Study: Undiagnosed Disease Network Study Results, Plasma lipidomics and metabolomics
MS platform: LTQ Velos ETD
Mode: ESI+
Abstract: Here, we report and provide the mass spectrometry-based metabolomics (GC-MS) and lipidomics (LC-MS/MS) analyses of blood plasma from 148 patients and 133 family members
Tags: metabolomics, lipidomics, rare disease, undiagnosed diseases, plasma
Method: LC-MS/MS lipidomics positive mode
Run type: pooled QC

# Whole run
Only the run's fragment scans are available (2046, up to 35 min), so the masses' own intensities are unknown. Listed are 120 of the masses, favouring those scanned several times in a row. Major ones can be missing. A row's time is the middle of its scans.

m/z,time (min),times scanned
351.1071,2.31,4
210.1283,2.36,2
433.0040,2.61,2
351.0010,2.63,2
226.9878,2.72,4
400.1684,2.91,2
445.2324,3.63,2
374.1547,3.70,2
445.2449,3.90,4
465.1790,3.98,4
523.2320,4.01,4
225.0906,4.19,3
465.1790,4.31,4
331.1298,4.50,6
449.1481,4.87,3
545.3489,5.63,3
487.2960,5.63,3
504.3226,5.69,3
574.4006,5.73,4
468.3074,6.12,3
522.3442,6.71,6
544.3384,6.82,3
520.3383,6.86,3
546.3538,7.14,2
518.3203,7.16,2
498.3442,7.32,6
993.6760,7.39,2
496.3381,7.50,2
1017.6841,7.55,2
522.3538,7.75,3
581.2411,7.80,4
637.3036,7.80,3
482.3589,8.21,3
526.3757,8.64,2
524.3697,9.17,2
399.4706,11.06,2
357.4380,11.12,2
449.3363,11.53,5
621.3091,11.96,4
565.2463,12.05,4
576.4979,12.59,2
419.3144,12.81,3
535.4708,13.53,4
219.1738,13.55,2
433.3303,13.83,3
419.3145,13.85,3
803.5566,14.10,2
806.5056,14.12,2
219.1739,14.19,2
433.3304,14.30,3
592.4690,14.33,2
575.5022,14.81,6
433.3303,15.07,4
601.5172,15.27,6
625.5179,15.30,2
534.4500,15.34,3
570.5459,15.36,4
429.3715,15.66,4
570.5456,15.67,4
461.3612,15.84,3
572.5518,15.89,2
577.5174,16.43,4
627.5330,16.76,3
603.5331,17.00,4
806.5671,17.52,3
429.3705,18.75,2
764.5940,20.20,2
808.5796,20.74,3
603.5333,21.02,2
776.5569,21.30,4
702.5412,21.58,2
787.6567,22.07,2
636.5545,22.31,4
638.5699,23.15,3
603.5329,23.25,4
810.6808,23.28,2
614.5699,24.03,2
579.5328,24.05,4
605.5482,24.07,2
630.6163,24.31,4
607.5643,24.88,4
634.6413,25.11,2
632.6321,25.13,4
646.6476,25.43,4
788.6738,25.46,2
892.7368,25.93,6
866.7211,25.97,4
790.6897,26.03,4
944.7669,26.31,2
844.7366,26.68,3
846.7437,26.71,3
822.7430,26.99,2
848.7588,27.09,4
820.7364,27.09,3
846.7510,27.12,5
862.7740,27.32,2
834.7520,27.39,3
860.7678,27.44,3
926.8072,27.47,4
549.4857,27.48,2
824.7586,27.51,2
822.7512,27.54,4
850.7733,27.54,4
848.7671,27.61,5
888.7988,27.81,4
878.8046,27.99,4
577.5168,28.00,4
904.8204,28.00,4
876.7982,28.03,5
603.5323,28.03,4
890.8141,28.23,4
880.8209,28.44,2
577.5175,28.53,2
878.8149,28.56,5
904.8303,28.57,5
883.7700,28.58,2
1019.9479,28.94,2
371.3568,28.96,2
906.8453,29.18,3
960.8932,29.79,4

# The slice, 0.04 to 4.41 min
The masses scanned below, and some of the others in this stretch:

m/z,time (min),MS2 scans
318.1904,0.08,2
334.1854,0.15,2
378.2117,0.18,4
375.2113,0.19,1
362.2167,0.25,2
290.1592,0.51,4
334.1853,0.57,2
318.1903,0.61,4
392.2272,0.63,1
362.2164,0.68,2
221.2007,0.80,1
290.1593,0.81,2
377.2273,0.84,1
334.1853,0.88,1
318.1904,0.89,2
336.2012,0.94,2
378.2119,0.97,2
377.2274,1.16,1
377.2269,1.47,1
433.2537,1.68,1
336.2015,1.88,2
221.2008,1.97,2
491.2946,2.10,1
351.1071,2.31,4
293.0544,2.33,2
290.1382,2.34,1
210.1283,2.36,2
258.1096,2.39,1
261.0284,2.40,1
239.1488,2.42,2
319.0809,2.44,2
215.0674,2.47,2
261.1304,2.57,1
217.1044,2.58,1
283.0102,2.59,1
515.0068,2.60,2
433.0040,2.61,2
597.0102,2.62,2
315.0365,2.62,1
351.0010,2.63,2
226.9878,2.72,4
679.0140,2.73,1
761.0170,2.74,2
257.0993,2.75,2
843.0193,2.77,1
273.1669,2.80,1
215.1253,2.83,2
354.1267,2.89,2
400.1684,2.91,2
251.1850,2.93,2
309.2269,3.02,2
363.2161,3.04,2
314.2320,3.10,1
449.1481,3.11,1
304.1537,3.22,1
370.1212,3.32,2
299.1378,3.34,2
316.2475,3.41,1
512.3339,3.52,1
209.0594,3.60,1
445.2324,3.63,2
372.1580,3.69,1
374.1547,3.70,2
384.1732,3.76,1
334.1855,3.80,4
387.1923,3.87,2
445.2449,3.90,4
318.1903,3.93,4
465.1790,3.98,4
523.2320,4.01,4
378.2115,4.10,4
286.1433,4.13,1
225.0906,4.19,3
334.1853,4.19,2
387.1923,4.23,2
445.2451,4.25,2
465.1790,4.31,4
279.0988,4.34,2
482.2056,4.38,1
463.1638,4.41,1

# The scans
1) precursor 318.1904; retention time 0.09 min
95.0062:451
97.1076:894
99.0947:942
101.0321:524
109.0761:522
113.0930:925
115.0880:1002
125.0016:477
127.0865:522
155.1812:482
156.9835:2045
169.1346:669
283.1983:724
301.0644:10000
The ion is C15H28NO6+. This scan alone may not settle the call. Some main peaks are unassigned, so the spectrum may be mixed.

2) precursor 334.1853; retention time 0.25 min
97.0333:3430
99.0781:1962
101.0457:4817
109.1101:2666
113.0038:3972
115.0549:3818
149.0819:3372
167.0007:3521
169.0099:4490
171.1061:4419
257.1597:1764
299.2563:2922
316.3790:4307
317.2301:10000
Fragments with one fitting formula: 149.0819 C7H9N4+. No confident formula. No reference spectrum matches.

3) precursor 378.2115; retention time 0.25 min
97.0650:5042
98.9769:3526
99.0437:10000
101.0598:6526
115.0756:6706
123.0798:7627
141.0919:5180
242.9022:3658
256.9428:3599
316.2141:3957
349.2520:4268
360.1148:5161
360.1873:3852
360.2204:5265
Ion formula probably C17H32NO8+. This spectrum alone may not be enough to confirm it.

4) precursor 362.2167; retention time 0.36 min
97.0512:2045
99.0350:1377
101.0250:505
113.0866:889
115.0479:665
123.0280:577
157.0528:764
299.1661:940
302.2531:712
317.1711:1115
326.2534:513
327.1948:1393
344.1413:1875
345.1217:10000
The ion is C17H32NO7+. This scan alone may not settle the call. Some main peaks are unassigned, so the spectrum may be mixed.

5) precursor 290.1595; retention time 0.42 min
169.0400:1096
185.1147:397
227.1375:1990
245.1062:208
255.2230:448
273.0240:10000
The ion is C13H24NO6+. This scan alone may not settle the call. Some main peaks are unassigned, so the spectrum may be mixed.

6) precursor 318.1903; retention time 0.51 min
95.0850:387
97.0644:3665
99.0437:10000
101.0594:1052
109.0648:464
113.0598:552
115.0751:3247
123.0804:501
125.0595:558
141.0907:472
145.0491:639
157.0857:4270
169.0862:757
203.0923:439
Likely formula C15H24O6 ([M+NH4]+, ion C15H28NO6+). Estimated probability 0.87.
Candidates for C15H24O6 [M+NH4]+, with the chance of each: 11% CC=COC1C(C2COC(C)(C)O2)OC2OC(C)(C)OC21 | 89% not listed
Peak formulas, by exact mass: 169.0862: C9H13O3+ | 157.0857: C8H13O3+ | 145.0491: C6H9O4+ | 141.0907: C8H13O2+ | 125.0595: C7H9O2+ | 123.0804: C8H11O+ | 115.0751: C6H11O2+ | 113.0598: C6H9O2+ | 109.0648: C7H9O+ | 101.0594: C5H9O2+ | 99.0437: C5H7O2+ | 97.0644: C6H9O+

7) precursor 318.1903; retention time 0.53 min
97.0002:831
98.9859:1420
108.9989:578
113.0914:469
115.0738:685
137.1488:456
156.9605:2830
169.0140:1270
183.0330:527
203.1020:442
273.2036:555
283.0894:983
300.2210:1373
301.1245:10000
The ion is C15H28NO6+. This scan alone may not settle the call. Some main peaks are unassigned, so the spectrum may be mixed.

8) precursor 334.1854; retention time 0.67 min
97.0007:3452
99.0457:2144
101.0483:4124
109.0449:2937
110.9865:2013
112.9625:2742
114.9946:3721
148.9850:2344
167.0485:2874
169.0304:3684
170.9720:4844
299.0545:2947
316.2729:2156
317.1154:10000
Ion formula probably C15H28NO7+. This scan alone may not settle the call. Some main peaks are unassigned, so the spectrum may be mixed.

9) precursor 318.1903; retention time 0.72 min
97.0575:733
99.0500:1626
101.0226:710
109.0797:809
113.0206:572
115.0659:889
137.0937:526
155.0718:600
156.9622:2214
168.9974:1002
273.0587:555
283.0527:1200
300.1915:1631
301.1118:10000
The ion is C15H28NO6+. This scan alone may not settle the call. Some main peaks are unassigned, so the spectrum may be mixed.

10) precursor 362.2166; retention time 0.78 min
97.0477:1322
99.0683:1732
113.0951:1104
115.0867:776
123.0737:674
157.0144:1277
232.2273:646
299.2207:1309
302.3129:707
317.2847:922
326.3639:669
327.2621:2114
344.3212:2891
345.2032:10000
The ion is C17H32NO7+. This scan alone may not settle the call. Some main peaks are unassigned, so the spectrum may be mixed.

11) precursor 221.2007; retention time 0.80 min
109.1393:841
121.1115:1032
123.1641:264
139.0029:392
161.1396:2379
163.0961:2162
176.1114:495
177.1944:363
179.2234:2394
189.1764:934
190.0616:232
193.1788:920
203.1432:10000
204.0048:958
No confident formula. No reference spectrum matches.

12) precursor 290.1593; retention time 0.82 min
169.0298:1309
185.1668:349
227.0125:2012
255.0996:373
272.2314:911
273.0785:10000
The ion is C13H24NO6+. This scan alone may not settle the call. Some main peaks are unassigned, so the spectrum may be mixed.

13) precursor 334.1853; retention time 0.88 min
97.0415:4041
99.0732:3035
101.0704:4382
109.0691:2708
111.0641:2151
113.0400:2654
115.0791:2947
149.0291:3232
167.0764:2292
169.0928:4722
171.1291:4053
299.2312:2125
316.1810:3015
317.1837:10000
Fragments with one fitting formula: 101.0704 C4H9N2O+. No confident formula. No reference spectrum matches.

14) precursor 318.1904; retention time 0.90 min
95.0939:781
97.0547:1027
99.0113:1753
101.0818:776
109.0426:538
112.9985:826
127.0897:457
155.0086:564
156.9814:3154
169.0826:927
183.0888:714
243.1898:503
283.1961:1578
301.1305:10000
The ion is C15H28NO6+. This scan alone may not settle the call. Some main peaks are unassigned, so the spectrum may be mixed.

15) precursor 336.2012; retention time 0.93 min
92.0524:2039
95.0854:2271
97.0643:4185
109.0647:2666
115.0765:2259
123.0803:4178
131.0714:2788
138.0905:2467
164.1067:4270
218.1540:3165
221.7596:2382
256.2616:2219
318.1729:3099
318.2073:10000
Ion formula probably C15H30NO7+. Another ion of the same compound would help confirm this.

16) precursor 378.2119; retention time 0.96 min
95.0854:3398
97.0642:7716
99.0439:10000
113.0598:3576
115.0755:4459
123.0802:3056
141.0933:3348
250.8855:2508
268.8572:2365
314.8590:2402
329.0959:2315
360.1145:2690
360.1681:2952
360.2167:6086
Fragments with one fitting formula: 123.0802 C8H11O+, 115.0755 C6H11O2+, 113.0598 C6H9O2+, 99.0439 C5H7O2+, 97.0642 C6H9O+, 95.0854 C7H11+. No confident formula. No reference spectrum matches.

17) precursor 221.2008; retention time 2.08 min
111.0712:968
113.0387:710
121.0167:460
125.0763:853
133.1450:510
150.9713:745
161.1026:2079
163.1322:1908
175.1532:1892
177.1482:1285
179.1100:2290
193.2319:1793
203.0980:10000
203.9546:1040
No confident formula. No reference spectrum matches.

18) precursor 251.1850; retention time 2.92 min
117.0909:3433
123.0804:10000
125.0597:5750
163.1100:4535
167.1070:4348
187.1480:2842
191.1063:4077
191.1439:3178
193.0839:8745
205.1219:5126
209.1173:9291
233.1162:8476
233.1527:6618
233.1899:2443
Fragments with one fitting formula: 117.0909 C6H13O2+. No confident formula. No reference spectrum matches.

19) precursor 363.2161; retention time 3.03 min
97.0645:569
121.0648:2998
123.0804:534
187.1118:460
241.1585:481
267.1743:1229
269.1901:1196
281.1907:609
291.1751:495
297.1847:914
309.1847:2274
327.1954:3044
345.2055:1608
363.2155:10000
Neutral formula C21H30O5 ([M+H]+); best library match Hydrocortisone, SMILES CC12CCC(=O)C=C1CCC1C2C(O)CC2(C)C1CCC2(O)C(=O)CO. Compound class: Lipids and lipid-like molecules > Steroids and steroid derivatives.
Peak formulas, by exact mass: 363.2155: C21H31O5+ precursor | 345.2055: C21H29O4+ (H2O lost) | 327.1954: C21H27O3+ (2 H2O lost) | 309.1847: C21H25O2+ (3 H2O lost) | 297.1847: C20H25O2+ | 281.1907: C20H25O+ | 269.1901: C19H25O+ (C2H6O4 lost) | 267.1743: C19H23O+ | 241.1585: C17H21O+ | 187.1118: C13H15O+ | 123.0804: C8H11O+ | 121.0648: C8H9O+ | 97.0645: C6H9O+

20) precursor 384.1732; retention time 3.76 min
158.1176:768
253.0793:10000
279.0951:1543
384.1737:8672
C21H25N3O2S, seen as [M+H]+; assigned to Quetiapine, OCCOCCN1CCN(C2=Nc3ccccc3Sc3ccccc32)CC1. Estimated probability 0.93. Likely class: Benzothiazepines.
Candidates for C21H25N3O2S [M+H]+, with the chance of each: 93% Quetiapine, OCCOCCN1CCN(C2=Nc3ccccc3Sc3ccccc32)CC1 | 7% not listed
Peak formulas, by exact mass: 384.1737: C21H26N3O2S+ precursor | 279.0951: C17H15N2S+ | 253.0793: C15H13N2S+ | 158.1176: C8H16NO2+

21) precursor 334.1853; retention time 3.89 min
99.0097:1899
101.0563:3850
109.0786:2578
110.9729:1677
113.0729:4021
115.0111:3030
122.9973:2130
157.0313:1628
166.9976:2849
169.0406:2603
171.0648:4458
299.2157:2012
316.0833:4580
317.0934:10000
The ion is C15H28NO7+. This scan alone may not settle the call. Some main peaks are unassigned, so the spectrum may be mixed.

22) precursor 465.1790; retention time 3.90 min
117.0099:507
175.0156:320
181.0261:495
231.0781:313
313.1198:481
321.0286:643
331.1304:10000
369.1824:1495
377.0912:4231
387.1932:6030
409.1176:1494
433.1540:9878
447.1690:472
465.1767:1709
Precursor loses CH4O to 433.1540, C4H8 to 409.1176. Ranked ion formulas (unconfirmed): C20H35O8P2+ 0.79. If right, neutral C20H34O8P2, [M+H]+. Under C20H35O8P2+: fragment formulas: 447.1690 C20H33O7P2+, 433.1540 C19H31O7P2+, 409.1176 C16H27O8P2+, 377.0912 C15H23O7P2+, 369.1824 C19H30O5P+, 321.0286 C11H15O7P2+, 313.1198 C15H22O5P+, 181.0261 C5H10O5P+. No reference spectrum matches.

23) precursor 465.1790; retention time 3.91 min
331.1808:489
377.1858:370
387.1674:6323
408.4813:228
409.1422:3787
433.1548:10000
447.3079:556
Precursor loses CH4O to 433.1548. Ranked ion formulas (unconfirmed): C21H29N4O6S+ 0.38. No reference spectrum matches.

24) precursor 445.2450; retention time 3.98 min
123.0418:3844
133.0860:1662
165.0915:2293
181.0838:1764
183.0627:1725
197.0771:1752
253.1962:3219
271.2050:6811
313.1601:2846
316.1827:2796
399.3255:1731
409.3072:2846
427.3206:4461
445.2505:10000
Fragments with one fitting formula: 133.0860 C6H13O3+. No confident formula. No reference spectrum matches.

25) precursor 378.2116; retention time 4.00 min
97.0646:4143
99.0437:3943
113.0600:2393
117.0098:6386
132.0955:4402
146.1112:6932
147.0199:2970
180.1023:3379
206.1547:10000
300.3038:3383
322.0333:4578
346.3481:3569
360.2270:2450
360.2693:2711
Ion formula probably C17H32NO8+. This scan alone may not settle the call.

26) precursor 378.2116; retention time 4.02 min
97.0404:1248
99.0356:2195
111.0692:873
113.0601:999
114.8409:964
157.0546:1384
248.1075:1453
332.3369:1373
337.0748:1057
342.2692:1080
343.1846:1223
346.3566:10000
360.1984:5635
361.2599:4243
Ion formula probably C17H32NO8+. This scan alone may not settle the call. Some main peaks are unassigned, so the spectrum may be mixed.

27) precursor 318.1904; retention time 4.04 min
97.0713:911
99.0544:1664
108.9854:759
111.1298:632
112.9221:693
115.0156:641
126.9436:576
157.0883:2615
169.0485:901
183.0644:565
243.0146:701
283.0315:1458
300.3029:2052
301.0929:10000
The ion is C15H28NO6+. This scan alone may not settle the call. Some main peaks are unassigned, so the spectrum may be mixed.

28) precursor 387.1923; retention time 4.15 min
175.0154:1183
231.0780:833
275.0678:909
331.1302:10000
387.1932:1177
Precursor loses C4H8 to 331.1302. Ranked ion formulas (unconfirmed): C19H32O6P+ 0.39. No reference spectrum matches.

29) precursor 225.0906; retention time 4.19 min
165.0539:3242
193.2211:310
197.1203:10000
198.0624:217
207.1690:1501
The ion is C15H13O2+. This scan alone may not settle the call. Some main peaks are unassigned, so the spectrum may be mixed.

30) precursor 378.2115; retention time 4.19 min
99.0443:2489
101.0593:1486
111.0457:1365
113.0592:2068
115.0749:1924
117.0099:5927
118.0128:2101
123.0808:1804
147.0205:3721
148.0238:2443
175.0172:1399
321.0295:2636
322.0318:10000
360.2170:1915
Ion formula probably C17H32NO8+. This scan alone may not settle the call.

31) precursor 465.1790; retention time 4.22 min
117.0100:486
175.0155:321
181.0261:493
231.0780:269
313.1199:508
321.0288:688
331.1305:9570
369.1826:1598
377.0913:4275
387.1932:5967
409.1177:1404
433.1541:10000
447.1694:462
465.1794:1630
Precursor loses CH4O to 433.1541, C4H8 to 409.1177. Ranked ion formulas (unconfirmed): C20H35O8P2+ 0.76. If right, neutral C20H34O8P2, [M+H]+. Under C20H35O8P2+: fragment formulas: 447.1694 C20H33O7P2+, 433.1541 C19H31O7P2+, 409.1177 C16H27O8P2+, 377.0913 C15H23O7P2+, 369.1826 C19H30O5P+, 321.0288 C11H15O7P2+, 313.1199 C15H22O5P+, 181.0261 C5H10O5P+. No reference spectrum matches.

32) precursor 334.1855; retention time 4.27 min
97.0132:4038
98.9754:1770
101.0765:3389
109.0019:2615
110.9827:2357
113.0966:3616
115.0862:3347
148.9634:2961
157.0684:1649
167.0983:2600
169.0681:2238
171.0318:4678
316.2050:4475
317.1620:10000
The ion is C15H28NO7+. This scan alone may not settle the call. Some main peaks are unassigned, so the spectrum may be mixed.

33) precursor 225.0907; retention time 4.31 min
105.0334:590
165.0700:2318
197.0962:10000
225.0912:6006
[M+H-H2O]+ of C15H14O3; best candidate, uncertain: methyl 2-hydroxy-2,2-diphenylacetate, COC(=O)C(O)(c1ccccc1)c1ccccc1. Estimated probability 0.69.
Candidates for C15H14O3 [M+H-H2O]+, with the chance of each: 69% methyl 2-hydroxy-2,2-diphenylacetate, COC(=O)C(O)(c1ccccc1)c1ccccc1 | 31% not listed
Peak formulas, by exact mass: 225.0912: C15H13O2+ precursor | 197.0962: C14H13O+ (CO lost) | 165.0700: C13H9+ (C2H4O2 lost) | 105.0334: C7H5O+

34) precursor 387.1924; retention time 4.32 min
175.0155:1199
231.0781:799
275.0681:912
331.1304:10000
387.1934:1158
Precursor loses C4H8 to 331.1304. Ranked ion formulas (unconfirmed): C19H32O6P+ 0.22. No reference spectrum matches.

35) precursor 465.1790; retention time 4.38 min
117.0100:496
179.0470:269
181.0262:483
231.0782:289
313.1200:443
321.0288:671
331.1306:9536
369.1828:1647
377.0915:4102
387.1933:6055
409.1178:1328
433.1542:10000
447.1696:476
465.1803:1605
Precursor loses CH4O to 433.1542, C4H8 to 409.1178. Ranked ion formulas (unconfirmed): C20H35O8P2+ 0.77. If right, neutral C20H34O8P2, [M+H]+. Under C20H35O8P2+: assigned ions: 447.1696 C20H33O7P2+, 433.1542 C19H31O7P2+, 409.1178 C16H27O8P2+, 377.0915 C15H23O7P2+, 369.1828 C19H30O5P+, 321.0288 C11H15O7P2+, 313.1200 C15H22O5P+, 181.0262 C5H10O5P+. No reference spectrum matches.

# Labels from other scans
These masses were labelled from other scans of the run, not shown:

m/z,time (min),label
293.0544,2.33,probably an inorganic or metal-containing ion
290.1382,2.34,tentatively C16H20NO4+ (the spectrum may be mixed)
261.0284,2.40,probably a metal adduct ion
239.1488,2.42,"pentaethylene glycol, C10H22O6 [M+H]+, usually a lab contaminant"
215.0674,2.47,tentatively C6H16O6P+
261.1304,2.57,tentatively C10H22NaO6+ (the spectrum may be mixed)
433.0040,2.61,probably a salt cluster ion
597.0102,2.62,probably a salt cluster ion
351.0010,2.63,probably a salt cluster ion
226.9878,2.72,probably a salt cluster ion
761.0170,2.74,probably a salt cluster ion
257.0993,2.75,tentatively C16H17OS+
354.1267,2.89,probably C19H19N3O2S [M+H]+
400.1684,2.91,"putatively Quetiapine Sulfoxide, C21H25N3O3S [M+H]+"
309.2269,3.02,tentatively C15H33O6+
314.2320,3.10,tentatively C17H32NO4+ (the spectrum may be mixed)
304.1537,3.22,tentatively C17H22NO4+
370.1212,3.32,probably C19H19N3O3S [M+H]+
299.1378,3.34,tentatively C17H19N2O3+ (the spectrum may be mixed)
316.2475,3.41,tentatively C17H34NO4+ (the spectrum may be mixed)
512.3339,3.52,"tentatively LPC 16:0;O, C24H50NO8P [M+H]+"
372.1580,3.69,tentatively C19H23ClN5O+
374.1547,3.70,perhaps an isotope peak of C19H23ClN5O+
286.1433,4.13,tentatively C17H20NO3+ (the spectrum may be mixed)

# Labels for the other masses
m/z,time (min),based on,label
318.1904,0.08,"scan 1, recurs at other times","probably C15H28NO6+ (the spectrum may be mixed) (perhaps background, or a peak's tail)"
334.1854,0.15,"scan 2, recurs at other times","not assigned (perhaps background, or a peak's tail)"
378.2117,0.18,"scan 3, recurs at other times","tentatively C17H32NO8+ (perhaps background, or a peak's tail)"
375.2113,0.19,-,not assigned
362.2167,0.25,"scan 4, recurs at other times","probably C17H32NO7+ (the spectrum may be mixed) (perhaps background, or a peak's tail)"
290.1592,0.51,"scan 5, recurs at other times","probably C13H24NO6+ (the spectrum may be mixed) (perhaps background, or a peak's tail)"
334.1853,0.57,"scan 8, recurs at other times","tentatively C15H28NO7+ (the spectrum may be mixed) (perhaps background, or a peak's tail)"
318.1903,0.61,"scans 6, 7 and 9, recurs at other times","probably C15H24O6 [M+NH4]+ (perhaps background, or a peak's tail)"
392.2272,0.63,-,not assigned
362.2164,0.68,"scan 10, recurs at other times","probably C17H32NO7+ (the spectrum may be mixed) (perhaps background, or a peak's tail)"
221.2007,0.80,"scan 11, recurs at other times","not assigned (perhaps background, or a peak's tail)"
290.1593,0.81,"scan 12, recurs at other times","probably C13H24NO6+ (the spectrum may be mixed) (perhaps background, or a peak's tail)"
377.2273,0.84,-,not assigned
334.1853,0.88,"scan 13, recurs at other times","not assigned (perhaps background, or a peak's tail)"
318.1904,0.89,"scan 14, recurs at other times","probably C15H28NO6+ (the spectrum may be mixed) (perhaps background, or a peak's tail)"
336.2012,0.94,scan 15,tentatively C15H30NO7+
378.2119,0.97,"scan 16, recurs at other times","not assigned (perhaps background, or a peak's tail)"
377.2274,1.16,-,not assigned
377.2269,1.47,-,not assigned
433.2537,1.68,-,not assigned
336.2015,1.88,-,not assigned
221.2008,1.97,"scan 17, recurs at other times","not assigned (perhaps background, or a peak's tail)"
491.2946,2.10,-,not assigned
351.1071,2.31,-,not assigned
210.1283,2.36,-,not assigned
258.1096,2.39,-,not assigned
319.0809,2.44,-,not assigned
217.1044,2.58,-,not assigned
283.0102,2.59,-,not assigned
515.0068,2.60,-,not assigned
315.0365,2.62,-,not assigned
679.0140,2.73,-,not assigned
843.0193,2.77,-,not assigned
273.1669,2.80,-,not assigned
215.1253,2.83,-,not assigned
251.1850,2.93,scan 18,not assigned
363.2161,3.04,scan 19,"putatively Hydrocortisone, C21H30O5 [M+H]+"
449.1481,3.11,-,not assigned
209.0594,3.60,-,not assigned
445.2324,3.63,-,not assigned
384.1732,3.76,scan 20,"Quetiapine, C21H25N3O2S [M+H]+"
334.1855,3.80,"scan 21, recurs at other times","probably C15H28NO7+ (the spectrum may be mixed) (perhaps background, or a peak's tail)"
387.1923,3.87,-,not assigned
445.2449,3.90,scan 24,not assigned
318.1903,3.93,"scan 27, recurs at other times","probably C15H28NO6+ (the spectrum may be mixed) (perhaps background, or a peak's tail)"
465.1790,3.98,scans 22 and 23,not assigned
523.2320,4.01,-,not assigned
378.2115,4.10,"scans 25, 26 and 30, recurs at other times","tentatively C17H32NO8+ (perhaps background, or a peak's tail)"
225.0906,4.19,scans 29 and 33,"tentatively methyl 2-hydroxy-2,2-diphenylacetate, C15H14O3 [M+H-H2O]+"
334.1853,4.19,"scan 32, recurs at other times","probably C15H28NO7+ (the spectrum may be mixed) (perhaps background, or a peak's tail)"
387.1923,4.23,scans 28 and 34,not assigned
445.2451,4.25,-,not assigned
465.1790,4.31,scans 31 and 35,not assigned
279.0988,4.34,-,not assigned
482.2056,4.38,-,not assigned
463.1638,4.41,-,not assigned